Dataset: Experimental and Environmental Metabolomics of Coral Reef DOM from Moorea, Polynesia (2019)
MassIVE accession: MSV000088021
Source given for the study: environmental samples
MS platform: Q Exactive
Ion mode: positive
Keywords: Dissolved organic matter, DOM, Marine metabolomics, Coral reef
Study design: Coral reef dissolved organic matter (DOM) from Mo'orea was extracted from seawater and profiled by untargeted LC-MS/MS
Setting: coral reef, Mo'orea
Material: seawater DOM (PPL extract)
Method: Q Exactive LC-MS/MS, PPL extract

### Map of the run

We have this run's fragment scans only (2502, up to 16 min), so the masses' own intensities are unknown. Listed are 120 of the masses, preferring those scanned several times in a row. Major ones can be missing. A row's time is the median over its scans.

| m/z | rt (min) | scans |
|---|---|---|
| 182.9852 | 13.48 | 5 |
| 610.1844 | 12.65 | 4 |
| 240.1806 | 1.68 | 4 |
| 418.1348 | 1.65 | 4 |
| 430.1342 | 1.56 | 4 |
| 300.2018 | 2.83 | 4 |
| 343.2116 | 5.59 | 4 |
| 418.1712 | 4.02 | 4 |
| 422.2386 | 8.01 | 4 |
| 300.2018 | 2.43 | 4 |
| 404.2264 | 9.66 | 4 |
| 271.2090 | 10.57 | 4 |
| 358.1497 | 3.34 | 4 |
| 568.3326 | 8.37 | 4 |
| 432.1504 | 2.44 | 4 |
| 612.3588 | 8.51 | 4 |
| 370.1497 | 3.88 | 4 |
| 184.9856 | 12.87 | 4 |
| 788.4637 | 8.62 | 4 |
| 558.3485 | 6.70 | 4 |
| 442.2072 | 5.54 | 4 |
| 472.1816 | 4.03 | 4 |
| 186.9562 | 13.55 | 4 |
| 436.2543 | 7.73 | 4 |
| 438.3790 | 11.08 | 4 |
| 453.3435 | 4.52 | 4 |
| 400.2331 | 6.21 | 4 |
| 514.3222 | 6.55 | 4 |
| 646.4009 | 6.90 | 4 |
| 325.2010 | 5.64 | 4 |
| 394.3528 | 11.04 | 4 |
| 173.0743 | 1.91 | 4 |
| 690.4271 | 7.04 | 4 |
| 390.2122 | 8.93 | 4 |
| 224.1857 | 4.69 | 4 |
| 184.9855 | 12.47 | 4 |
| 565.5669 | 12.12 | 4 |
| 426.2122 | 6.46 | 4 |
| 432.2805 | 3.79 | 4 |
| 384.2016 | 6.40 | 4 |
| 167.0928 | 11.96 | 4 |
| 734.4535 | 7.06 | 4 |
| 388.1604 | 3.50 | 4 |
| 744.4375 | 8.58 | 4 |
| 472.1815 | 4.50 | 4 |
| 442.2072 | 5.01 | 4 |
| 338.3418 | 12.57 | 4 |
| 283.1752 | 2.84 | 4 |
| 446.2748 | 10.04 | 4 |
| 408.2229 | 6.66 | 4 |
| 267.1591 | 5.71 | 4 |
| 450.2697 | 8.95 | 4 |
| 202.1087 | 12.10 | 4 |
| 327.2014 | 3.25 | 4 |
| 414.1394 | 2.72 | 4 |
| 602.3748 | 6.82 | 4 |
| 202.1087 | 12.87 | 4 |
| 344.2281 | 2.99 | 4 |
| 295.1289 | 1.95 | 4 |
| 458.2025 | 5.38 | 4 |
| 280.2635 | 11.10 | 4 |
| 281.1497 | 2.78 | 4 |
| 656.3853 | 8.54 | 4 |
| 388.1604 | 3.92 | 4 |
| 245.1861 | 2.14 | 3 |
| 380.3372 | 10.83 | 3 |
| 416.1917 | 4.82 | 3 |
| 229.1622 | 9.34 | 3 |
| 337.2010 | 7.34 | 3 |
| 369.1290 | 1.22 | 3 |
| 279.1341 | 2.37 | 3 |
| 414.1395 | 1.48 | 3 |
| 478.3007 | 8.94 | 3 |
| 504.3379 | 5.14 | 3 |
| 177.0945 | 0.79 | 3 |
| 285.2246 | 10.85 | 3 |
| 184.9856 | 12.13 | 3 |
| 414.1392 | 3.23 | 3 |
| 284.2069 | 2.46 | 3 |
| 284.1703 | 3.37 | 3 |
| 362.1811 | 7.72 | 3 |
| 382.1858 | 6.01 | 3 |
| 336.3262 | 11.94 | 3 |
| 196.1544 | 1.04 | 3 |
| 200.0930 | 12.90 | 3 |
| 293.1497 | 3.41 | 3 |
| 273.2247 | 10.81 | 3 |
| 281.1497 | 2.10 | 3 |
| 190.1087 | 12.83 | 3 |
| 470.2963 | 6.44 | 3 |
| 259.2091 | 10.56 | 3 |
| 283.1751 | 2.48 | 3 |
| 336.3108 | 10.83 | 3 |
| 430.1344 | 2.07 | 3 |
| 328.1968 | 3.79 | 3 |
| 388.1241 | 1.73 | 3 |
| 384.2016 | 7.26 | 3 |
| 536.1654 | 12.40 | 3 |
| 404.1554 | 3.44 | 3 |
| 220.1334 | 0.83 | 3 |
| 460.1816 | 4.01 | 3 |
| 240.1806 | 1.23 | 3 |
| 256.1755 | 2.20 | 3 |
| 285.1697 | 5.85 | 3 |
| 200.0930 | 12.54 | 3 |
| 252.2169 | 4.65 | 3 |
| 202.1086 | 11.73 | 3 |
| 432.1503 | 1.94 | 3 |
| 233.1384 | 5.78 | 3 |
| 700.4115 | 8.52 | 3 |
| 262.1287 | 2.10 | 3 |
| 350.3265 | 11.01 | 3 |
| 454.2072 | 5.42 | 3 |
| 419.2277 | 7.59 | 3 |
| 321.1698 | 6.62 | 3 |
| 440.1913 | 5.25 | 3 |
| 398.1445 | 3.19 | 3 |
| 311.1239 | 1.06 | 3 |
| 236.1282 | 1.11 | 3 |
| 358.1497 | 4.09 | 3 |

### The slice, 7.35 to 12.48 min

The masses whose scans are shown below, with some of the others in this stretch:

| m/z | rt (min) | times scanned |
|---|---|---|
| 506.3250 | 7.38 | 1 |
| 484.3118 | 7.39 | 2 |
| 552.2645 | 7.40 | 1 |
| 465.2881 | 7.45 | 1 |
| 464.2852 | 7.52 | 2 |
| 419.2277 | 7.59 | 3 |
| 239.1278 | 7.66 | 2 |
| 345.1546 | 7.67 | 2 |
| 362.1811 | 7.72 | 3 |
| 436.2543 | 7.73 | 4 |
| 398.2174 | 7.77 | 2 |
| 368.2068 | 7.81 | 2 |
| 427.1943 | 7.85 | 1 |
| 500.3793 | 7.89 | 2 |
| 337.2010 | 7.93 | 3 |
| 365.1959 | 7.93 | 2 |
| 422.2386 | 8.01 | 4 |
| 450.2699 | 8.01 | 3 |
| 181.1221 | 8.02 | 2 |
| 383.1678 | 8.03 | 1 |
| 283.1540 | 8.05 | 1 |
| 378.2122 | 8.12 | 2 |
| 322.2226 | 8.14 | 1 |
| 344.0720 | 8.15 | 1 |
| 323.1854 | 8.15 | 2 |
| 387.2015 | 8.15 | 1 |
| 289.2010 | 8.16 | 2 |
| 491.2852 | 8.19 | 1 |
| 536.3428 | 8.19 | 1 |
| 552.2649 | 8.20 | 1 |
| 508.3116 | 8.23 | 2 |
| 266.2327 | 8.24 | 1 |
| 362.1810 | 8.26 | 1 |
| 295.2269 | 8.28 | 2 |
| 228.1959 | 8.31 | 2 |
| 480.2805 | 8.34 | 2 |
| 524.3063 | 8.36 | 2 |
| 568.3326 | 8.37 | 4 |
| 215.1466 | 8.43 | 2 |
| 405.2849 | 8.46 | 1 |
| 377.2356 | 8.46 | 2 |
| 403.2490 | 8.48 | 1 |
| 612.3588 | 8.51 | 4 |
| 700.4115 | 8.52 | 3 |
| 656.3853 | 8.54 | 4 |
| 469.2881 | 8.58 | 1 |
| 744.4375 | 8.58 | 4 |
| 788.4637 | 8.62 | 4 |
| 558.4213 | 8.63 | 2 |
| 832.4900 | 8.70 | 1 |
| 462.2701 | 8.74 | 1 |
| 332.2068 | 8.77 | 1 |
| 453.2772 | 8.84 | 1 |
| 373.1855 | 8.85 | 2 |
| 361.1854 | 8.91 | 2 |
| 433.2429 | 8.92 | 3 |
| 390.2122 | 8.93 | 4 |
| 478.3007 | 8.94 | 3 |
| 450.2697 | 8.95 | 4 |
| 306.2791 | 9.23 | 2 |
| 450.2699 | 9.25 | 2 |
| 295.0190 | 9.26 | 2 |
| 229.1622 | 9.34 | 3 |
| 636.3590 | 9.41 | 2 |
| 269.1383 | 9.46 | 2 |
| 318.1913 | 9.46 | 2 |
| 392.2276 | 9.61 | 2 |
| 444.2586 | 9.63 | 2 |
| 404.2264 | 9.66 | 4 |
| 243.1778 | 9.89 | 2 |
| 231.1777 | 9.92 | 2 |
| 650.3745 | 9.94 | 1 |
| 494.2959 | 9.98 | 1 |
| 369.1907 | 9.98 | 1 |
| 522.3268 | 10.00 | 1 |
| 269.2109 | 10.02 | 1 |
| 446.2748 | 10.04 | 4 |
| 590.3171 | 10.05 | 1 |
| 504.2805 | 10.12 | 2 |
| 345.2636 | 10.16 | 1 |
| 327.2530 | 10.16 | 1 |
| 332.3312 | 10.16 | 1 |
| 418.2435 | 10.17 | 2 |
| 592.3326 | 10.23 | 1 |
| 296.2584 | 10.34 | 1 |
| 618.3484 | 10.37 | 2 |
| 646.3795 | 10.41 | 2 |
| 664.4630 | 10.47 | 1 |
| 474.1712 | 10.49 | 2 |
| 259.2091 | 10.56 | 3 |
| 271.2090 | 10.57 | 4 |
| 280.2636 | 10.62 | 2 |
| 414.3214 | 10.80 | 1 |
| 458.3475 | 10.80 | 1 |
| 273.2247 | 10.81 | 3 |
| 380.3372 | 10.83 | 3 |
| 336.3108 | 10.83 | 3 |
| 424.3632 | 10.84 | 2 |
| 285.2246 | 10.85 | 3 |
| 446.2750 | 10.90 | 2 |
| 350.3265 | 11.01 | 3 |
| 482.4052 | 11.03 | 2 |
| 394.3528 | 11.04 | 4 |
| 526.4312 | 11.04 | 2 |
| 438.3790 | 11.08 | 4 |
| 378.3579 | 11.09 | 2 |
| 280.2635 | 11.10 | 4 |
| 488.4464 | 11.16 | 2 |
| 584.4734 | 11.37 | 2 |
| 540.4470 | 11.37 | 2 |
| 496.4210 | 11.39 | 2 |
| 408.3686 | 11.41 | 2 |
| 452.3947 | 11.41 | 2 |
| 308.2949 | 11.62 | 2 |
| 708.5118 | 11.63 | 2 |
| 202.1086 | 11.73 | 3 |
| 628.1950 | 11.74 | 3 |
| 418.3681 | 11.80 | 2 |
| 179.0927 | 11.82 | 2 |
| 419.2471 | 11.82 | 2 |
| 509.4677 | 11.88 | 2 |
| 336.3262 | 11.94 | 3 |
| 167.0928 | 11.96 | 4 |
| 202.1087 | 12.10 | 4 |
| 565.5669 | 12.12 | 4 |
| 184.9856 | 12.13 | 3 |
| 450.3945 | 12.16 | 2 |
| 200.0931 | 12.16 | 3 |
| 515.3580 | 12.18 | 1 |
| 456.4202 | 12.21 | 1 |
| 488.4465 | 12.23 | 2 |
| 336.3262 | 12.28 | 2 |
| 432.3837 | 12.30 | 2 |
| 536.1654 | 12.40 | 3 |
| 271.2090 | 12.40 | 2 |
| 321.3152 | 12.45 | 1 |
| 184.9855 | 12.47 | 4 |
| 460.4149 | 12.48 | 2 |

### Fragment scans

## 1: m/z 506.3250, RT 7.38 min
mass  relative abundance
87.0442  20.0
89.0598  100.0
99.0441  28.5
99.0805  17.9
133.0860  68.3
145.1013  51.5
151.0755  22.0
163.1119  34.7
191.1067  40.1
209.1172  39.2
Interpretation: Fragments with one fitting formula: 163.1119 C11H15O+, 151.0755 C9H11O2+, 145.1013 C11H13+, 133.0860 C6H13O3+, 99.0805 C6H11O+, 99.0441 C5H7O2+, 89.0598 C4H9O2+, 87.0442 C4H7O2+. Often a marker: 133.0860 (polyethylene glycol unit), 89.0598 (polyethylene glycol unit); isomers are possible. Formula candidates: C25H49NO7P+ 0.23. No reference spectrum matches.

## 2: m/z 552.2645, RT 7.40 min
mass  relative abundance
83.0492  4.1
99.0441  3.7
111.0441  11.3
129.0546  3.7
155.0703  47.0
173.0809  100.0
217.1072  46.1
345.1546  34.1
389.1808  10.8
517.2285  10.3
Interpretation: Ion C24H42NO13+, likely [M+NH4]+ of C24H38O13; structure open. Confidence 0.98. Likely class: Carboxylic acids and derivatives.
Candidates for C24H38O13 [M+NH4]+, with the chance of each:
  O=C(O)CCCCC(=O)OCCOC(=O)CCCCC(=O)OCCOC(=O)CCCCC(=O)OCCO (in silico), p=0.08
  O=C(O)CCCCC(=O)OCCOCCOC(=O)CCCCC(=O)OCCOC(=O)CCCCC(=O)O (in silico), p=0.03
  not listed, p=0.89
Peak formulas, by exact mass:
  517.2285 C24H37O12+ (loss of H2O + NH3)
  389.1808 C18H29O9+
  345.1546 C16H25O8+
  217.1072 C10H17O5+
  173.0809 C8H13O4+
  155.0703 C8H11O3+
  111.0441 C6H7O2+
  83.0492 C5H7O+

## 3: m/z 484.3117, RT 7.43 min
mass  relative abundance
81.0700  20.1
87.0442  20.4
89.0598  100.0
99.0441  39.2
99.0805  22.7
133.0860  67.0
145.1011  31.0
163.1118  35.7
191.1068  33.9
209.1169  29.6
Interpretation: Ion C22H46NO10+, likely [M+NH4]+ of C22H42O10; structure open. Confidence 0.80.
Peak formulas, by exact mass:
  209.1169 C12H17O3+
  191.1068 C12H15O2+
  163.1118 C11H15O+
  145.1011 C11H13+
  133.0860 C6H13O3+
  99.0805 C6H11O+
  99.0441 C5H7O2+
  89.0598 C4H9O2+
  87.0442 C4H7O2+
  81.0700 C6H9+

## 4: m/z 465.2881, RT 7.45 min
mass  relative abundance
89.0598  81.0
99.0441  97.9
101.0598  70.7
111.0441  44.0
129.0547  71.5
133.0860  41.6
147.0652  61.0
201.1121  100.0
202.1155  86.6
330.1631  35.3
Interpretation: Ion C22H42NO9+, likely [M+NH4]+ of C22H38O9; structure open. What was isolated is the M+1 isotope of that ion. Confidence 0.75.

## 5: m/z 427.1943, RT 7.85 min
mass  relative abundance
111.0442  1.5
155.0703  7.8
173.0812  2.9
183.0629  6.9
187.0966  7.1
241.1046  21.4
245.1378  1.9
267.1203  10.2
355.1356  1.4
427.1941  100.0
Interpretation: Ion C19H32NaO9+, likely [M+Na]+ of C19H32O9; structure open. This ion alone may not settle the call. Confidence 0.91.
Peak formulas, by exact mass:
  427.1941 C19H32NaO9+ (precursor)
  355.1356 C15H24NaO8+ (loss of C4H8O)
  267.1203 C12H20NaO5+
  245.1378 C12H21O5+
  241.1046 C10H18NaO5+
  187.0966 C9H15O4+
  183.0629 C7H12NaO4+
  173.0812 C8H13O4+
  155.0703 C8H11O3+
  111.0442 C6H7O2+

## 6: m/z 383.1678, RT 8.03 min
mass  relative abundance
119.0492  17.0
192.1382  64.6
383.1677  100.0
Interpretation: Composition C17H28NaO8+; not identified further. This ion alone may not settle the call.

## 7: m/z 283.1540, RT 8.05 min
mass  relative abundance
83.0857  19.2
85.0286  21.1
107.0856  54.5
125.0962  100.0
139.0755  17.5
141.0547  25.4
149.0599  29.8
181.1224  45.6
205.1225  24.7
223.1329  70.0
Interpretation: Ion C15H23O5+, likely [M+H]+ of C15H22O5; structure open. Confidence 0.89.
Peak formulas, by exact mass:
  223.1329 C13H19O3+ (loss of C2H4O2)
  205.1225 C13H17O2+ (loss of C2H6O3)
  181.1224 C11H17O2+
  149.0599 C9H9O2+
  141.0547 C7H9O3+
  139.0755 C8H11O2+
  125.0962 C8H13O+
  107.0856 C8H11+
  85.0286 C4H5O2+
  83.0857 C6H11+

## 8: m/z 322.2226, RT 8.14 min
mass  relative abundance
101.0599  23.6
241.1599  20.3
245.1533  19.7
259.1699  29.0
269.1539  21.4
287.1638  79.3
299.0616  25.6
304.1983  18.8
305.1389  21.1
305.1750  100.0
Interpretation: Composition C15H32NO6+; not identified further. This scan alone may not settle the call.

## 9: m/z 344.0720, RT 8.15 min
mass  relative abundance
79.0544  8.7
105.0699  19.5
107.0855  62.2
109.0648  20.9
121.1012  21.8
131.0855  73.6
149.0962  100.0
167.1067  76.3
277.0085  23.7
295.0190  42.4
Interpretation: Fragments with one fitting formula: 131.0855 C10H11+, 121.1012 C9H13+, 109.0648 C7H9O+, 107.0855 C8H11+, 105.0699 C8H9+, 79.0544 C6H7+. Formula candidates: C15H19ClNO4S+ 0.17. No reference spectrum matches.

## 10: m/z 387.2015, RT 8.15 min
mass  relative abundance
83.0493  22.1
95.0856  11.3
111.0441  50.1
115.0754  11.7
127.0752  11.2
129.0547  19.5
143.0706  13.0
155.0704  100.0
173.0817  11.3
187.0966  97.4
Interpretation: Ion formula probably C19H31O8+. Confidence 0.82.
Peak formulas, by exact mass:
  187.0966 C9H15O4+
  173.0817 C8H13O4+
  155.0704 C8H11O3+
  143.0706 C7H11O3+
  129.0547 C6H9O3+
  127.0752 C7H11O2+
  115.0754 C6H11O2+
  111.0441 C6H7O2+
  95.0856 C7H11+
  83.0493 C5H7O+

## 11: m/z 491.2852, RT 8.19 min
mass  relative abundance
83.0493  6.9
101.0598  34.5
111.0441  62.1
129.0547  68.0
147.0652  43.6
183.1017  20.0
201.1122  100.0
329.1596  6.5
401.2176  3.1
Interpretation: [M+H]+ of C24H42O10, probably O=C(CCCCC(=O)OCCCCOC(=O)CCCCC(=O)OCCCCO)OCCCCO. Confidence 0.72. Likely class: Carboxylic acids and derivatives.
Candidates for C24H42O10 [M+H]+, with the chance of each:
  O=C(CCCCC(=O)OCCCCOC(=O)CCCCC(=O)OCCCCO)OCCCCO, p=0.72
  not listed, p=0.28
Peak formulas, by exact mass:
  329.1596 C16H25O7+
  201.1122 C10H17O4+ (*C(=O)CCCCC(=O)OCCCCO)
  183.1017 C10H15O3+
  147.0652 C6H11O4+
  129.0547 C6H9O3+
  111.0441 C6H7O2+
  101.0598 C5H9O2+
  83.0493 C5H7O+

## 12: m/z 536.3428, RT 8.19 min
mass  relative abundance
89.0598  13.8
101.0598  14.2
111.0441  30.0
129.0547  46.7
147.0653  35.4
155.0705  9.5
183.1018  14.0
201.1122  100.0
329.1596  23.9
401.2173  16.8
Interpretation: Ion C26H50NO10+, likely [M+NH4]+ of C26H46O10; structure open. Confidence 0.82.
Peak formulas, by exact mass:
  201.1122 C10H17O4+
  183.1018 C10H15O3+
  155.0705 C8H11O3+
  147.0653 C6H11O4+
  129.0547 C6H9O3+
  111.0441 C6H7O2+
  101.0598 C5H9O2+
  89.0598 C4H9O2+

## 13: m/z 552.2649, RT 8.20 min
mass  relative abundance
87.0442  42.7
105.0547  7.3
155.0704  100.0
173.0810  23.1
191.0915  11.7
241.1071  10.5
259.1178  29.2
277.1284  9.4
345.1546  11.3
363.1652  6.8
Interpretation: [M+NH4]+ of C24H38O13, probably CC(O)CC(=O)OC(C)CC(=O)OC(C)CC(=O)OC(C)CC(=O)OC(C)CC(=O)OC(C)CC(=O)O. Confidence 0.76. Likely class: Carboxylic acids and derivatives.
Candidates for C24H38O13 [M+NH4]+, with the chance of each:
  CC(O)CC(=O)OC(C)CC(=O)OC(C)CC(=O)OC(C)CC(=O)OC(C)CC(=O)OC(C)CC(=O)O, p=0.76
  not listed, p=0.24
Peak formulas, by exact mass:
  363.1652 C16H27O9+
  345.1546 C16H25O8+
  277.1284 C12H21O7+
  259.1178 C12H19O6+
  241.1071 C12H17O5+
  191.0915 C8H15O5+
  173.0810 C8H13O4+
  155.0704 C8H11O3+
  105.0547 C4H9O3+
  87.0442 C4H7O2+

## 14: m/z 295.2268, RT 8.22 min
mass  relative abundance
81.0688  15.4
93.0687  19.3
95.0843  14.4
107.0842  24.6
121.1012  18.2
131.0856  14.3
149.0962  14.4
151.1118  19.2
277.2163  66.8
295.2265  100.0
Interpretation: Ion C18H31O3+, likely [M+H]+ of C18H30O3; structure open. Confidence 0.93. Likely class: Fatty Acyls.
Peak formulas, by exact mass:
  295.2265 C18H31O3+ (precursor)
  277.2163 C18H29O2+ (loss of H2O)
  151.1118 C10H15O+
  149.0962 C10H13O+
  131.0856 C10H11+
  121.1012 C9H13+

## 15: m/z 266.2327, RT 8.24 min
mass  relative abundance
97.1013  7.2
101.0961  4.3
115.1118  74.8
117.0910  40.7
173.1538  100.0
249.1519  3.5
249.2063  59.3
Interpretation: [M+NH4]+ of C13H28O4, probably Tri(propylene glycol) butyl ether, CCCCOCC(C)OCC(C)OCC(C)O. Confidence 0.71. Likely class: Organooxygen compounds.
Candidates for C13H28O4 [M+NH4]+, with the chance of each:
  Tri(propylene glycol) butyl ether, CCCCOCC(C)OCC(C)OCC(C)O, p=0.71
  3-[3-(3-butoxypropoxy)propoxy]propan-1-ol, CCCCOCCCOCCCOCCCO, p=0.08
  not listed, p=0.21
Peak formulas, by exact mass:
  249.2063 C13H29O4+ (loss of NH3)
  173.1538 C10H21O2+ (*C(C)COC(C)COCCCC)
  117.0910 C6H13O2+ (*CC(C)OCC(C)O)
  115.1118 C7H15O+ (*C(C)COCCCC)
  101.0961 C6H13O+
  97.1013 C7H13+

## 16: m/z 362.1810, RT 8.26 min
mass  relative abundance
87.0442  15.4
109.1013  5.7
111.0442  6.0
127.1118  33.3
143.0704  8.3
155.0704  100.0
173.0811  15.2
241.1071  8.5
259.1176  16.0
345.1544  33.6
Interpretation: Tentatively CC1CC(=O)OC(C)CC(=O)OC(C)CC(=O)OC(C)CC(=O)O1 (C16H24O8, [M+NH4]+). Confidence 0.51.
Candidates for C16H24O8 [M+NH4]+, with the chance of each:
  CC1CC(=O)OC(C)CC(=O)OC(C)CC(=O)OC(C)CC(=O)O1, p=0.51
  not listed, p=0.49
Peak formulas, by exact mass:
  345.1544 C16H25O8+ (loss of NH3)
  259.1176 C12H19O6+
  241.1071 C12H17O5+
  173.0811 C8H13O4+
  155.0704 C8H11O3+
  143.0704 C7H11O3+
  127.1118 C8H15O+
  111.0442 C6H7O2+
  109.1013 C8H13+
  87.0442 C4H7O2+

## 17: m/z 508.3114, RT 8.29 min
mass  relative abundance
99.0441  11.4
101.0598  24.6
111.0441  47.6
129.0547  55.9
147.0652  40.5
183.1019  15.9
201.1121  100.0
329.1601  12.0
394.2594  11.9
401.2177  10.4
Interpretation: Appears at about the same time as scan 11, and the two masses fit one molecule, C24H42O10, as [M+H]+ there and [M+NH4]+ here. [M+NH4]+ of C24H42O10, probably O=C(CCCCC(=O)OCCCCOC(=O)CCCCC(=O)OCCCCO)OCCCCO. Confidence 0.76. Likely class: Carboxylic acids and derivatives.
Candidates for C24H42O10 [M+NH4]+, with the chance of each:
  O=C(CCCCC(=O)OCCCCOC(=O)CCCCC(=O)OCCCCO)OCCCCO, p=0.76
  not listed, p=0.24
Peak formulas, by exact mass:
  394.2594 C22H36NO5+
  201.1121 C10H17O4+ (*C(=O)CCCCC(=O)OCCCCO)
  183.1019 C10H15O3+
  147.0652 C6H11O4+
  129.0547 C6H9O3+
  111.0441 C6H7O2+
  101.0598 C5H9O2+
  99.0441 C5H7O2+

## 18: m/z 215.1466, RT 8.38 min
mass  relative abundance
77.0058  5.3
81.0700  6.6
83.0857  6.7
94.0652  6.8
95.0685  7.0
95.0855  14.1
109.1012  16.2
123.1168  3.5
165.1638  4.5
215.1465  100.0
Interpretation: Ion formula probably C12H23OS+. Confidence 0.64.
Peak formulas, by exact mass:
  215.1465 C12H23OS+ (precursor)
  165.1638 C12H21+ (loss of H2OS)
  123.1168 C9H15+ (loss of C3H8OS)
  109.1012 C8H13+
  95.0855 C7H11+
  83.0857 C6H11+
  81.0700 C6H9+
  77.0058 C2H5OS+

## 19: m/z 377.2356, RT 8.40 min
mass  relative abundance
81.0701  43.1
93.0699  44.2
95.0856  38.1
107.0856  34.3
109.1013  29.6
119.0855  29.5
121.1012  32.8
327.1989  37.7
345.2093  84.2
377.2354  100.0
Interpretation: Mass differences fit CH4O to 345.2093. Formula candidates: C19H37O5S+ 0.76; C22H34ClN2O+ 0.17. If right, neutral C19H36O5S, [M+H]+. Under C19H37O5S+: fragment formulas: 345.2093 C18H33O4S+, 327.1989 C18H31O3S+, 121.1012 C9H13+, 119.0855 C9H11+, 109.1013 C8H13+, 107.0856 C8H11+, 95.0856 C7H11+, 93.0699 C7H9+, 81.0701 C6H9+. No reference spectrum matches.

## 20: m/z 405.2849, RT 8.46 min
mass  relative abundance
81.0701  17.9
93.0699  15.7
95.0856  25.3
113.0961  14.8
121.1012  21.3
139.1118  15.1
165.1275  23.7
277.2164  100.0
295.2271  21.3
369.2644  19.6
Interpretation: A weak lead: MG 18:1;O3, C21H40O7, [M+H]+. Confidence 0.54.
Peak formulas, by exact mass:
  369.2644 C21H37O5+ (loss of 2 H2O)
  295.2271 C18H31O3+
  277.2164 C18H29O2+
  165.1275 C11H17O+
  139.1118 C9H15O+
  121.1012 C9H13+
  113.0961 C7H13O+
  95.0856 C7H11+
  93.0699 C7H9+
  81.0701 C6H9+

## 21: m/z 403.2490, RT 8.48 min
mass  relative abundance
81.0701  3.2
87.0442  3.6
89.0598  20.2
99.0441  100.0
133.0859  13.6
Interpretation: Fragments with one fitting formula: 133.0859 C6H13O3+, 99.0441 C5H7O2+, 89.0598 C4H9O2+. Often a marker: 89.0598 (polyethylene glycol unit); isomers are possible. Formula candidates: C24H35O5+ 0.34. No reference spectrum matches.

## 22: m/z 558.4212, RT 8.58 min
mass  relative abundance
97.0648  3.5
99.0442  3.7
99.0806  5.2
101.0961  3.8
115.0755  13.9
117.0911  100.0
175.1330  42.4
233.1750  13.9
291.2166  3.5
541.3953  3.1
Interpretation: Tentatively PPG (9), CC(O)COC(C)COC(C)COC(C)COC(C)COC(C)COC(C)COC(C)COC(C)CO (C27H56O10, [M+NH4]+). Confidence 0.66. Likely class: Organooxygen compounds.
Candidates for C27H56O10 [M+NH4]+, with the chance of each:
  PPG (9), CC(O)COC(C)COC(C)COC(C)COC(C)COC(C)COC(C)COC(C)COC(C)CO, p=0.66
  not listed, p=0.34
Peak formulas, by exact mass:
  233.1750 C12H25O4+
  175.1330 C9H19O3+
  117.0911 C6H13O2+
  115.0755 C6H11O2+
  99.0806 C6H11O+

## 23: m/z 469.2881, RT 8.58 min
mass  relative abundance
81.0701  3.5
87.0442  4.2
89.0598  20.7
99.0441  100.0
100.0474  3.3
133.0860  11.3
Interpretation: Fragments with one fitting formula: 133.0860 C6H13O3+, 99.0441 C5H7O2+, 89.0598 C4H9O2+. Often a marker: 89.0598 (polyethylene glycol unit); isomers are possible. No formula scored well. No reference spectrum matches.

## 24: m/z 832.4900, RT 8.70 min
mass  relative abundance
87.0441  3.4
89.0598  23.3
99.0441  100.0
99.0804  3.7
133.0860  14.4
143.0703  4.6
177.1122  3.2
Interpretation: Ion C38H74NO18+, likely [M+NH4]+ of C38H70O18; structure open. Confidence 0.74.
Peak formulas, by exact mass:
  143.0703 C7H11O3+
  133.0860 C6H13O3+
  99.0441 C5H7O2+
  89.0598 C4H9O2+

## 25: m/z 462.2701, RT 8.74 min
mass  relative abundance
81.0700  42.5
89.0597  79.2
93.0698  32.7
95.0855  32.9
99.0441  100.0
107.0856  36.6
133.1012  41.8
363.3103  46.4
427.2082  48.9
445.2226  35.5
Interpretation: Ion C22H40NO9+, likely [M+NH4]+ of C22H36O9; structure open. This scan alone may not settle the call. Confidence 0.76.
Peak formulas, by exact mass:
  133.1012 C10H13+
  107.0856 C8H11+
  99.0441 C5H7O2+
  95.0855 C7H11+
  93.0698 C7H9+
  89.0597 C4H9O2+
  81.0700 C6H9+

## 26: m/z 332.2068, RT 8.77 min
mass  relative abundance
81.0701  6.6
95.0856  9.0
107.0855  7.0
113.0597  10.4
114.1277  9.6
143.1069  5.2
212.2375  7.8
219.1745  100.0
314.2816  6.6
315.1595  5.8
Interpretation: Ion C16H30NO6+, likely [M+NH4]+ of C16H26O6; structure open. This scan alone may not settle the call. Confidence 0.92.
Peak formulas, by exact mass:
  219.1745 C15H23O+
  143.1069 C8H15O2+
  113.0597 C6H9O2+
  107.0855 C8H11+
  95.0856 C7H11+
  81.0701 C6H9+

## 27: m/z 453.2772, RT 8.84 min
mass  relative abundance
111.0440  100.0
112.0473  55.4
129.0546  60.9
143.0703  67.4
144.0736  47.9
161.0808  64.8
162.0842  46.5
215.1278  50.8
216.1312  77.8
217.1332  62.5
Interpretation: Fragments with one fitting formula: 161.0808 C7H13O4+, 143.0703 C7H11O3+, 129.0546 C6H9O3+, 111.0440 C6H7O2+. No formula scored well. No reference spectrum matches.

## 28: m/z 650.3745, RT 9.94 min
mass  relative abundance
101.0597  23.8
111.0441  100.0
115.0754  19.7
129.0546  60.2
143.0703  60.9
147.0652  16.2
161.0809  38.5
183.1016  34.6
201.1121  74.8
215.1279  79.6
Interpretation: Ion C31H56NO13+, likely [M+NH4]+ of C31H52O13; structure open. Confidence 0.91.
Peak formulas, by exact mass:
  215.1279 C11H19O4+
  201.1121 C10H17O4+
  183.1016 C10H15O3+
  161.0809 C7H13O4+
  147.0652 C6H11O4+
  143.0703 C7H11O3+
  129.0546 C6H9O3+
  115.0754 C6H11O2+
  111.0441 C6H7O2+
  101.0597 C5H9O2+

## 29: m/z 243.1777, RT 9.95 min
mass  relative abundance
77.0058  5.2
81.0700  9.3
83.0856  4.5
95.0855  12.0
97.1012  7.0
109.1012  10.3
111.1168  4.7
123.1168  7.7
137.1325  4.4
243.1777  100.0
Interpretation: Composition C14H27OS+; not identified further. Confidence 0.90.
Peak formulas, by exact mass:
  243.1777 C14H27OS+ (precursor)
  137.1325 C10H17+
  123.1168 C9H15+
  111.1168 C8H15+
  109.1012 C8H13+
  97.1012 C7H13+
  95.0855 C7H11+
  83.0856 C6H11+
  81.0700 C6H9+
  77.0058 C2H5OS+

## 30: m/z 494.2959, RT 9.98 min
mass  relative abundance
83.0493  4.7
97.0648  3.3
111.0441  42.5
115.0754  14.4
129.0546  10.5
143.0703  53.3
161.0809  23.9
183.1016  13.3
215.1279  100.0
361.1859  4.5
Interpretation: Ion C23H44NO10+, likely [M+NH4]+ of C23H40O10; structure open. Confidence 0.99.
Peak formulas, by exact mass:
  361.1859 C17H29O8+
  215.1279 C11H19O4+
  183.1016 C10H15O3+
  161.0809 C7H13O4+
  143.0703 C7H11O3+
  129.0546 C6H9O3+
  115.0754 C6H11O2+
  111.0441 C6H7O2+
  83.0493 C5H7O+

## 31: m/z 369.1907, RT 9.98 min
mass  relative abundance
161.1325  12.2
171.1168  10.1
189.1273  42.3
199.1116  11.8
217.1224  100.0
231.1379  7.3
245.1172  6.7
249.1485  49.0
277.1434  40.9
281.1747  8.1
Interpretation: Composition C19H29O7+; not identified further. Confidence 1.00.
Peak formulas, by exact mass:
  281.1747 C16H25O4+ (loss of C3H4O3)
  277.1434 C16H21O4+ (loss of C3H8O3)
  249.1485 C15H21O3+
  231.1379 C15H19O2+
  217.1224 C14H17O2+
  199.1116 C14H15O+
  189.1273 C13H17O+
  171.1168 C13H15+
  161.1325 C12H17+

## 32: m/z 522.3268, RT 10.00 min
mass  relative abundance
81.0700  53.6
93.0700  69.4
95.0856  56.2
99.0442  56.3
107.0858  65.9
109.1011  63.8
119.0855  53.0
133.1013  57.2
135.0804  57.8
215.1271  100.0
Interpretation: Composition C25H48NO10+; not identified further. Confidence 0.97.
Peak formulas, by exact mass:
  215.1271 C11H19O4+
  135.0804 C9H11O+
  133.1013 C10H13+
  119.0855 C9H11+
  109.1011 C8H13+
  107.0858 C8H11+
  99.0442 C5H7O2+
  95.0856 C7H11+
  93.0700 C7H9+
  81.0700 C6H9+

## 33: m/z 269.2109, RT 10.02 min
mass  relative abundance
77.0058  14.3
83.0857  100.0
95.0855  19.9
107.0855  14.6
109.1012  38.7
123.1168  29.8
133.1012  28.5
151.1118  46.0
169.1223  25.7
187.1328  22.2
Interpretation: Composition C16H29O3+; not identified further. Confidence 0.99.
Peak formulas, by exact mass:
  187.1328 C10H19O3+ (loss of C6H10)
  169.1223 C10H17O2+
  151.1118 C10H15O+
  133.1012 C10H13+
  123.1168 C9H15+
  109.1012 C8H13+
  107.0855 C8H11+
  95.0855 C7H11+
  83.0857 C6H11+

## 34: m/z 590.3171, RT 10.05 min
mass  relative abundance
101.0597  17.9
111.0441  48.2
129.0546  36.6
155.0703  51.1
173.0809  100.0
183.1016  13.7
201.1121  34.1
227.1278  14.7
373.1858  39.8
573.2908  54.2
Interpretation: Ion C28H48NO12+, likely [M+NH4]+ of C28H44O12; structure open. Confidence 0.98.
Peak formulas, by exact mass:
  573.2908 C28H45O12+ (loss of NH3)
  373.1858 C18H29O8+
  227.1278 C12H19O4+
  201.1121 C10H17O4+
  183.1016 C10H15O3+
  173.0809 C8H13O4+
  155.0703 C8H11O3+
  129.0546 C6H9O3+
  111.0441 C6H7O2+
  101.0597 C5H9O2+

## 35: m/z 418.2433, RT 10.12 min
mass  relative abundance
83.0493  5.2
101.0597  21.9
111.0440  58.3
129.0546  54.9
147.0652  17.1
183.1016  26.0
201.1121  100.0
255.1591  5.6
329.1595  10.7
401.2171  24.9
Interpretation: Level 3: C20H32O8 | [M+NH4]+ | (AA-BD)2 cylic or isomer | O=C1CCCCC(=O)OCCCCOC(=O)CCCCC(=O)OCCCCO1.
Peak formulas, by exact mass:
  401.2171 C20H33O8+ (loss of NH3)
  255.1591 C14H23O4+
  201.1121 C10H17O4+
  183.1016 C10H15O3+
  147.0652 C6H11O4+
  129.0546 C6H9O3+
  111.0440 C6H7O2+
  101.0597 C5H9O2+
  83.0493 C5H7O+

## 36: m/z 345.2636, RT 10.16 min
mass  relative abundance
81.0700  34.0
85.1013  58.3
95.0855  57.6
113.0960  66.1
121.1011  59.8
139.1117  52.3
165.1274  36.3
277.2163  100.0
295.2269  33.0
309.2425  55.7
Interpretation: A weak lead: FA 18:1;O3 methyl ester, C19H36O5, [M+H]+. Confidence 0.54.
Peak formulas, by exact mass:
  309.2425 C19H33O3+ (loss of 2 H2O)
  295.2269 C18H31O3+
  277.2163 C18H29O2+
  165.1274 C11H17O+
  139.1117 C9H15O+
  121.1011 C9H13+
  113.0960 C7H13O+
  95.0855 C7H11+
  85.1013 C6H13+
  81.0700 C6H9+

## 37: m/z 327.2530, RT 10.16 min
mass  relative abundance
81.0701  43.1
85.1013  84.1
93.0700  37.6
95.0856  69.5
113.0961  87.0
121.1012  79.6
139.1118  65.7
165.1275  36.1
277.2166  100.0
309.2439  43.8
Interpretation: Appears at about the same time as scan 36, and the two masses fit one molecule, C19H36O5, as [M+H]+ there and [M+H-H2O]+ here. The ion is then C19H35O4+.
Peak formulas, by exact mass:
  277.2166 C18H29O2+
  165.1275 C11H17O+
  139.1118 C9H15O+
  121.1012 C9H13+
  113.0961 C7H13O+
  95.0856 C7H11+
  93.0700 C7H9+
  85.1013 C6H13+
  81.0701 C6H9+

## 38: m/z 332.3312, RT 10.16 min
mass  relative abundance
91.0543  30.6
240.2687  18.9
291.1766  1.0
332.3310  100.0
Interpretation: [M]+ of C23H42N: Benzyl-dimethyl-tetradecylammonium, CCCCCCCCCCCCCC[N+](C)(C)Cc1ccccc1, or an isomer much like it. Confidence 0.97. Likely class: Benzene and substituted derivatives.
Peak formulas, by exact mass:
  332.3310 C23H42N+ (precursor)
  240.2687 C16H34N+ (loss of C7H8)
  91.0543 C7H7+

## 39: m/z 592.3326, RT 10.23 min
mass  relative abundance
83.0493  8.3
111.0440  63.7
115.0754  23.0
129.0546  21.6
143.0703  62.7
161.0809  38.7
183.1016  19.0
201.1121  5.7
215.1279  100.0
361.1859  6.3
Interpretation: Ion C28H50NO12+, likely [M+NH4]+ of C28H46O12; structure open. Confidence 0.98.
Peak formulas, by exact mass:
  361.1859 C17H29O8+
  215.1279 C11H19O4+
  201.1121 C10H17O4+
  183.1016 C10H15O3+
  161.0809 C7H13O4+
  143.0703 C7H11O3+
  129.0546 C6H9O3+
  115.0754 C6H11O2+
  111.0440 C6H7O2+
  83.0493 C5H7O+

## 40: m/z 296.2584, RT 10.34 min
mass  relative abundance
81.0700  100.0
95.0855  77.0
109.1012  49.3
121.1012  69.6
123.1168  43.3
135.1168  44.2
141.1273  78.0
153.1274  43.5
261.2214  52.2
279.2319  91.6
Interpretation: Composition C18H34NO2+; not identified further. Confidence 1.00.
Peak formulas, by exact mass:
  279.2319 C18H31O2+ (loss of NH3)
  261.2214 C18H29O+ (loss of H2O + NH3)
  153.1274 C10H17O+
  141.1273 C9H17O+
  135.1168 C10H15+
  123.1168 C9H15+
  121.1012 C9H13+
  109.1012 C8H13+
  95.0855 C7H11+
  81.0700 C6H9+

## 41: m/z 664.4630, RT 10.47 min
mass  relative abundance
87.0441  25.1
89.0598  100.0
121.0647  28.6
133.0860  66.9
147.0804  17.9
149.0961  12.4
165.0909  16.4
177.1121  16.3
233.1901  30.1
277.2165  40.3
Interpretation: Ion C34H66NO11+, likely [M+NH4]+ of C34H62O11; structure open. Confidence 0.78.
Candidates for C34H62O11 [M+NH4]+, with the chance of each:
  Oxtoxynol-10, CC(C)(C)CC(C)(C)c1ccc(OCCOCCOCCOCCOCCOCCOCCOCCOCCOCCO)cc1, p=0.28
  CCCCCCCCc1ccc(OCCOCCOCCOCCOCCOCCOCCOCCOCCOCCO)cc1, p=0.10
  not listed, p=0.62
Peak formulas, by exact mass:
  277.2165 C18H29O2+
  233.1901 C16H25O+
  177.1121 C8H17O4+
  165.0909 C10H13O2+
  149.0961 C10H13O+
  147.0804 C10H11O+
  133.0860 C6H13O3+
  121.0647 C8H9O+
  89.0598 C4H9O2+
  87.0441 C4H7O2+

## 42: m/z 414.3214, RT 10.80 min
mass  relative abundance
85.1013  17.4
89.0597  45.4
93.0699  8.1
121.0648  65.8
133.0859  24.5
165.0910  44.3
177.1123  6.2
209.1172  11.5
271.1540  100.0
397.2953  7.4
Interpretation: Ion C23H44NO5+, likely [M+NH4]+ of C23H40O5; structure open. Confidence 1.00.
Peak formulas, by exact mass:
  397.2953 C23H41O5+ (loss of NH3)
  271.1540 C14H23O5+
  209.1172 C12H17O3+
  165.0910 C10H13O2+
  121.0648 C8H9O+
  93.0699 C7H9+
  85.1013 C6H13+

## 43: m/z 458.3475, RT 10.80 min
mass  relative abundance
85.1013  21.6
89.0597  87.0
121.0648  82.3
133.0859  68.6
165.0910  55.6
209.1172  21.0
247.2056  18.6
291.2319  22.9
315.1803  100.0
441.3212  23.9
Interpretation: Ion C25H48NO6+, likely [M+NH4]+ of C25H44O6; structure open. Confidence 1.00. Likely class: Benzene and substituted derivatives.
Candidates for C25H44O6 [M+NH4]+, with the chance of each:
  CCCCCCC(C)(C)c1ccc(OCCOCCOCCOCCOCCO)cc1, p=0.28
  CCCCCCCCCc1ccc(OCCOCCOCCOCCOCCO)cc1, p=0.14
  not listed, p=0.58
Peak formulas, by exact mass:
  441.3212 C25H45O6+ (loss of NH3)
  315.1803 C16H27O6+
  247.2056 C17H27O+
  209.1172 C12H17O3+
  165.0910 C10H13O2+
  121.0648 C8H9O+
  85.1013 C6H13+

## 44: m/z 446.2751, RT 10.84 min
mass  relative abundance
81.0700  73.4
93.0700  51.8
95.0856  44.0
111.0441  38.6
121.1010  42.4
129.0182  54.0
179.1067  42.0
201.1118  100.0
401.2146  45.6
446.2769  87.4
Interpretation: Ion formula probably C22H40NO8+. Confidence 0.82.
Peak formulas, by exact mass:
  446.2769 C22H40NO8+ (precursor)
  201.1118 C10H17O4+
  179.1067 C11H15O2+
  129.0182 C5H5O4+
  121.1010 C9H13+
  111.0441 C6H7O2+
  95.0856 C7H11+
  93.0700 C7H9+
  81.0700 C6H9+

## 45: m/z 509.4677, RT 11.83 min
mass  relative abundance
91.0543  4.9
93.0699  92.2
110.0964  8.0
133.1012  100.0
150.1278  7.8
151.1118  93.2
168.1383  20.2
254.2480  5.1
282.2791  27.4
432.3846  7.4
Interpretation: Composition C31H61N2O3+; not identified further. This ion alone may not settle the call. Confidence 0.90.
Peak formulas, by exact mass:
  432.3846 C28H50NO2+
  282.2791 C18H36NO+
  254.2480 C16H32NO+
  168.1383 C10H18NO+
  151.1118 C10H15O+
  150.1278 C10H16N+
  133.1012 C10H13+
  110.0964 C7H12N+
  93.0699 C7H9+
  91.0543 C7H7+

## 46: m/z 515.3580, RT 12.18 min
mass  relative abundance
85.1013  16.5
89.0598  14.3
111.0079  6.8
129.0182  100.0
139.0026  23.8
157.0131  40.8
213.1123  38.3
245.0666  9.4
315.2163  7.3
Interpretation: [M+H]+, C28H50O8, CCCCCCOC(=O)CC(CC(=O)OCCCCCC)(OC(=O)CCC)C(=O)OCCCCCC, Butyryl trihexyl citrate [level 2].
Peak formulas, by exact mass:
  315.2163 C17H31O5+
  245.0666 C10H13O7+
  213.1123 C11H17O4+
  157.0131 C6H5O5+
  129.0182 C5H5O4+
  111.0079 C5H3O3+
  85.1013 C6H13+ (*CCCCCC)

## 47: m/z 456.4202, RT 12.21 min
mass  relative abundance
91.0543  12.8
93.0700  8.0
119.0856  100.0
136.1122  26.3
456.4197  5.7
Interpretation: Composition C31H54NO+; not identified further. Confidence 0.99.
Peak formulas, by exact mass:
  456.4197 C31H54NO+ (precursor)
  136.1122 C9H14N+
  119.0856 C9H11+
  93.0700 C7H9+
  91.0543 C7H7+

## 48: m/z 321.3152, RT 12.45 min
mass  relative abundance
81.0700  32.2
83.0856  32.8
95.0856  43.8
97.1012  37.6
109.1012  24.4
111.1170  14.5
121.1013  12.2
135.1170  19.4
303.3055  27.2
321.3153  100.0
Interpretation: Composition C22H41O+; not identified further. Confidence 1.00. Likely class: Fatty Acyls. May be an in-source fragment.
Peak formulas, by exact mass:
  321.3153 C22H41O+ (precursor)
  303.3055 C22H39+ (loss of H2O)
  135.1170 C10H15+
  121.1013 C9H13+
  111.1170 C8H15+
  109.1012 C8H13+
  97.1012 C7H13+
  95.0856 C7H11+
  83.0856 C6H11+
  81.0700 C6H9+

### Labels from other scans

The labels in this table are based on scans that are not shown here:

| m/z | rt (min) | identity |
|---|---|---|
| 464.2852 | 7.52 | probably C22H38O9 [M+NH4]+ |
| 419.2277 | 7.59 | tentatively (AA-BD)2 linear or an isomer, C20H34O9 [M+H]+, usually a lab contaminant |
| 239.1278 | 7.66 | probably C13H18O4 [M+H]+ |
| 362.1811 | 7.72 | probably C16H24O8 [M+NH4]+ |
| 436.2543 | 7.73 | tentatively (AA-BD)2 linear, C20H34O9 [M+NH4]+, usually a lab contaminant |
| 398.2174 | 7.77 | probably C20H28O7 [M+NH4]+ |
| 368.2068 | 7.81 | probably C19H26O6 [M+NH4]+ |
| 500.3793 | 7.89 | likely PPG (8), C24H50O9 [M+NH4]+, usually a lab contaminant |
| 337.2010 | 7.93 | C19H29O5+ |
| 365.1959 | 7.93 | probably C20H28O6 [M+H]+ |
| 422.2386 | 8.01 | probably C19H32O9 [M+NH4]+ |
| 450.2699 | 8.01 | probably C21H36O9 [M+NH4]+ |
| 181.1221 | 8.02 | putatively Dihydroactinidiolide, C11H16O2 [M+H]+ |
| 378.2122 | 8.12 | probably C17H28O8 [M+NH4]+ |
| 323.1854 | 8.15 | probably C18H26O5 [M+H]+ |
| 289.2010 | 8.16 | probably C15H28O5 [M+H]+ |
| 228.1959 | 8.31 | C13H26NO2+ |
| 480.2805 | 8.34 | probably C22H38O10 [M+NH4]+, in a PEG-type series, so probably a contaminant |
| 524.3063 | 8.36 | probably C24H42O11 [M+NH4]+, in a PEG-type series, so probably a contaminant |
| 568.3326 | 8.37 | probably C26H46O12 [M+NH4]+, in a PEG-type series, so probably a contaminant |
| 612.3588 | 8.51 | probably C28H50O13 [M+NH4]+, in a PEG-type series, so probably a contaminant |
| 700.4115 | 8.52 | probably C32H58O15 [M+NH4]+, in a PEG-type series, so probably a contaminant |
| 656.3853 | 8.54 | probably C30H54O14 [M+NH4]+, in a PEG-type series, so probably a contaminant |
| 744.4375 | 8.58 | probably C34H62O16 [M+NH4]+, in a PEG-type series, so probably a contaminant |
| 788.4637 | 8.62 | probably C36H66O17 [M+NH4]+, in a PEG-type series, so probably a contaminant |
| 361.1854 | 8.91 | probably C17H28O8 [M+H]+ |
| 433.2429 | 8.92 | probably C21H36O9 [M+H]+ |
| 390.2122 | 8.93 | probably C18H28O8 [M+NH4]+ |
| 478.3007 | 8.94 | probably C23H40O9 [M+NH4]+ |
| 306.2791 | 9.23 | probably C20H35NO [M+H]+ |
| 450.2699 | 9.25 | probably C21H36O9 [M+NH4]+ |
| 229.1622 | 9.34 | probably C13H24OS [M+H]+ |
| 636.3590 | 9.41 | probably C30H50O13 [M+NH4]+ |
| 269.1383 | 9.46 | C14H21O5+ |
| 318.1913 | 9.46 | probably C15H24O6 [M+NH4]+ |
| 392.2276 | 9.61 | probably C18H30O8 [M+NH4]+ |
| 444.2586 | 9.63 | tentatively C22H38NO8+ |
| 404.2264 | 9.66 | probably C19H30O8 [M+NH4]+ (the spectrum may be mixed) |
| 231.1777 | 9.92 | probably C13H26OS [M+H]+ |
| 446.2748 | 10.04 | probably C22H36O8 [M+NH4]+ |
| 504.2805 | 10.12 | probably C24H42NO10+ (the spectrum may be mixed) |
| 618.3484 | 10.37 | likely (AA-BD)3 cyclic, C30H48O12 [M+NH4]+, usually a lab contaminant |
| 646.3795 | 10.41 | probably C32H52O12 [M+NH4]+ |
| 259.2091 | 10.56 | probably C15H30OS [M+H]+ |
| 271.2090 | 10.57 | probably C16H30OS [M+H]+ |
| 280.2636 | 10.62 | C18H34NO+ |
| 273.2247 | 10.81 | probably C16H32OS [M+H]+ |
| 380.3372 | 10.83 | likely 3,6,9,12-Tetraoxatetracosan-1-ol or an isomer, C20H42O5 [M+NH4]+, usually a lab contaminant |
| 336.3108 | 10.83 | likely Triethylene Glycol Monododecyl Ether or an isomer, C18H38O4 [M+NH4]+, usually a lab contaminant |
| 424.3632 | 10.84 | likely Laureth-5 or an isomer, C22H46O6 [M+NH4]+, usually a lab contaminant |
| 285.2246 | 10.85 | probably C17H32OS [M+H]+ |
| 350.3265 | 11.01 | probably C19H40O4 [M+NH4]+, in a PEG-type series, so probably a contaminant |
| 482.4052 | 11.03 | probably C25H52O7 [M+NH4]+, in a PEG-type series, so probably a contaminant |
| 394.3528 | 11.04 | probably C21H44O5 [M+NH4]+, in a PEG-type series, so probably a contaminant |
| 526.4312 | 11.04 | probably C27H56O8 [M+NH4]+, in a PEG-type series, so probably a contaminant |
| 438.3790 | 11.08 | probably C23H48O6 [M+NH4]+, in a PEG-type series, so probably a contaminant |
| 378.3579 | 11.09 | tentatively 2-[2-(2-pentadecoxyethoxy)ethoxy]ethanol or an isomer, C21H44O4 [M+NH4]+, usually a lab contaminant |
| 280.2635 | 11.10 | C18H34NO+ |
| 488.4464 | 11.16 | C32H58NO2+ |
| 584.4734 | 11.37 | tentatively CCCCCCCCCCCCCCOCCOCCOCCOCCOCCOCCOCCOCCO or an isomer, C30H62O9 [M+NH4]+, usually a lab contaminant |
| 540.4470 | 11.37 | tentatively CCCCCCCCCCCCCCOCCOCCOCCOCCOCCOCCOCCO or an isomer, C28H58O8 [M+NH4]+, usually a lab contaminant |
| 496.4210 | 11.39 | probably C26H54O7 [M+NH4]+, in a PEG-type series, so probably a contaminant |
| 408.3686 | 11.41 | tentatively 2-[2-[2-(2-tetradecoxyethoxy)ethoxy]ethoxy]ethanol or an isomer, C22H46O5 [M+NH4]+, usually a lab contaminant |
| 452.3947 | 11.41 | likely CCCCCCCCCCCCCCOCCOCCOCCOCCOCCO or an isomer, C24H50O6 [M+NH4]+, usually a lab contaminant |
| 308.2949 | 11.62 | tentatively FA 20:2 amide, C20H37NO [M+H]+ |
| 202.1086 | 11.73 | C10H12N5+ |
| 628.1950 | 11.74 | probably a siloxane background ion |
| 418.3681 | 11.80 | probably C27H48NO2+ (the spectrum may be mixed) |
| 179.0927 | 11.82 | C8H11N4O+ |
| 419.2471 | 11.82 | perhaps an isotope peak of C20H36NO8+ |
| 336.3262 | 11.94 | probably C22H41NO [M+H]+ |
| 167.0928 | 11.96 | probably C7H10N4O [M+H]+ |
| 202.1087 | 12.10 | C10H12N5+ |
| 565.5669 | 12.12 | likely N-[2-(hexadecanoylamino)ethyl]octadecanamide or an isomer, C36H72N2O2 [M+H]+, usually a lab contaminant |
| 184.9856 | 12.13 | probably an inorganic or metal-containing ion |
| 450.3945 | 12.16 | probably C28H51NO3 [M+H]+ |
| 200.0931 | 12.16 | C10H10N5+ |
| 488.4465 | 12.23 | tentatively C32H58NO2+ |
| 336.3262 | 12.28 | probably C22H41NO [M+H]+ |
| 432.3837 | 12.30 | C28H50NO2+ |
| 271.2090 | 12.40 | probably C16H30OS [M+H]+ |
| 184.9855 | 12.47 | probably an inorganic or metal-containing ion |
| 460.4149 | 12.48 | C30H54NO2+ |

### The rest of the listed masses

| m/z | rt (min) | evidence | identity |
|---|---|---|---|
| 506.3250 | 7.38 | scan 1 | unknown |
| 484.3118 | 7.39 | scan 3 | probably C22H42O10 [M+NH4]+ |
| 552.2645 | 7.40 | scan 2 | probably C24H38O13 [M+NH4]+ |
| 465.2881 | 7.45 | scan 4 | perhaps an isotope peak of C22H42NO9+ |
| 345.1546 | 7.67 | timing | probably [M+H]+ of the molecule that gives 362.1811 (C16H24O8) |
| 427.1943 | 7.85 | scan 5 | probably C19H32O9 [M+Na]+ |
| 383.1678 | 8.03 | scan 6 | probably C17H28NaO8+ |
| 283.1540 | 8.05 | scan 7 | probably C15H22O5 [M+H]+ |
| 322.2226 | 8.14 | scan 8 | probably C15H32NO6+ |
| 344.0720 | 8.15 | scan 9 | unknown |
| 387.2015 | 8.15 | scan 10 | tentatively C19H31O8+ |
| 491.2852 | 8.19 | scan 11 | likely O=C(CCCCC(=O)OCCCCOC(=O)CCCCC(=O)OCCCCO)OCCCCO, C24H42O10 [M+H]+, usually a lab contaminant |
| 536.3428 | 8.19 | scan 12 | probably C26H46O10 [M+NH4]+ |
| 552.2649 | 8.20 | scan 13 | likely CC(O)CC(=O)OC(C)CC(=O)OC(C)CC(=O)OC(C)CC(=O)OC(C)CC(=O)OC(C)CC(=O)O, C24H38O13 [M+NH4]+, usually a lab contaminant |
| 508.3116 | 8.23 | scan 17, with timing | probably [M+NH4]+ of the molecule that gives 491.2852 (C24H42O10), usually a lab contaminant |
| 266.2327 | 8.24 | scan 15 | likely Tri(propylene glycol) butyl ether, C13H28O4 [M+NH4]+, usually a lab contaminant |
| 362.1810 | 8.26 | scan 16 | tentatively CC1CC(=O)OC(C)CC(=O)OC(C)CC(=O)OC(C)CC(=O)O1, C16H24O8 [M+NH4]+ |
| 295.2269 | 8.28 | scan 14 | probably C18H30O3 [M+H]+ |
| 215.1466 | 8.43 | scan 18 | tentatively C12H23OS+ |
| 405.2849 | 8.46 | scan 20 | tentatively MG 18:1;O3, C21H40O7 [M+H]+ |
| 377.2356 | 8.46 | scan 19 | unknown |
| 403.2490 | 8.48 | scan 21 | unknown |
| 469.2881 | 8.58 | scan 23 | unknown |
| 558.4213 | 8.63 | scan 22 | tentatively PPG (9), C27H56O10 [M+NH4]+, usually a lab contaminant |
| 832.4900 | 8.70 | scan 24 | probably C38H70O18 [M+NH4]+, in a PEG-type series, so probably a contaminant |
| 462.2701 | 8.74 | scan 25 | probably C22H36O9 [M+NH4]+ |
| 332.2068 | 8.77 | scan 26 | probably C16H26O6 [M+NH4]+ |
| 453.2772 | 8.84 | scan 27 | unknown |
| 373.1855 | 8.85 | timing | probably [M+H]+ of the molecule that gives 390.2122 (C18H28O8) |
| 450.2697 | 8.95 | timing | probably [M+NH4]+ of the molecule that gives 433.2429 (C21H36O9) |
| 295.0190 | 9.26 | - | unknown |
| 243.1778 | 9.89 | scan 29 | C14H27OS+ |
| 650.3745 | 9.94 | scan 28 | probably C31H52O13 [M+NH4]+ |
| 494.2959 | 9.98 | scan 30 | probably C23H40O10 [M+NH4]+ |
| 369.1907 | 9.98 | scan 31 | C19H29O7+ |
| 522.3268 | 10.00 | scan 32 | C25H48NO10+ |
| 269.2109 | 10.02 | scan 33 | C16H29O3+ |
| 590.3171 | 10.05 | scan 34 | probably C28H44O12 [M+NH4]+ |
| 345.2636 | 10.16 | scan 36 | tentatively FA 18:1;O3 methyl ester, C19H36O5 [M+H]+ |
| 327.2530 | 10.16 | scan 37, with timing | probably [M+H-H2O]+ of the molecule that gives 345.2636 (tentatively FA 18:1;O3 methyl ester) |
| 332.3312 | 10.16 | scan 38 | Benzyl-dimethyl-tetradecylammonium or an isomer, C23H42N [M]+, usually a lab contaminant |
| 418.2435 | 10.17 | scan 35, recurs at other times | tentatively (AA-BD)2 cylic or an isomer, C20H32O8 [M+NH4]+, usually a lab contaminant (perhaps background, or a peak's tail) |
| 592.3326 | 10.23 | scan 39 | probably C28H46O12 [M+NH4]+ |
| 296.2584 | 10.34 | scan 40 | C18H34NO2+ |
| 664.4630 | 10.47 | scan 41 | probably C34H62O11 [M+NH4]+, in a PEG-type series, so probably a contaminant |
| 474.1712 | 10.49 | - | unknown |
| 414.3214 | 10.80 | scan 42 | probably C23H40O5 [M+NH4]+ |
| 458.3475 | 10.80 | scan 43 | probably C25H44O6 [M+NH4]+ |
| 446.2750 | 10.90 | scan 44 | tentatively C22H40NO8+ |
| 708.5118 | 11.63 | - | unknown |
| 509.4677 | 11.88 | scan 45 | probably C31H61N2O3+ |
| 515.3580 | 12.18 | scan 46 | putatively Butyryl trihexyl citrate, C28H50O8 [M+H]+, usually a lab contaminant |
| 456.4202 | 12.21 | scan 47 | C31H54NO+ |
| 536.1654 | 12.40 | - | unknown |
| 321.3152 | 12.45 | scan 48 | C22H41O+ |

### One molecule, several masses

- At 7.72 min, 2 masses probably come from one molecule, C16H24O8: 362.1811 [M+NH4]+ and 345.1546 [M+H]+.
- At 8.19 min, 2 masses probably come from one molecule, likely O=C(CCCCC(=O)OCCCCOC(=O)CCCCC(=O)OCCCCO)OCCCCO (C24H42O10), usually a lab contaminant: 491.2852 [M+H]+ and 508.3116 [M+NH4]+.
- At 8.92 min, 2 masses probably come from one molecule, C21H36O9: 433.2429 [M+H]+ and 450.2697 [M+NH4]+.
- At 8.93 min, 2 masses probably come from one molecule, C18H28O8: 390.2122 [M+NH4]+ and 373.1855 [M+H]+.
- At 10.16 min, 2 masses probably come from one molecule, tentatively FA 18:1;O3 methyl ester (C19H36O5): 345.2636 [M+H]+ and 327.2530 [M+H-H2O]+.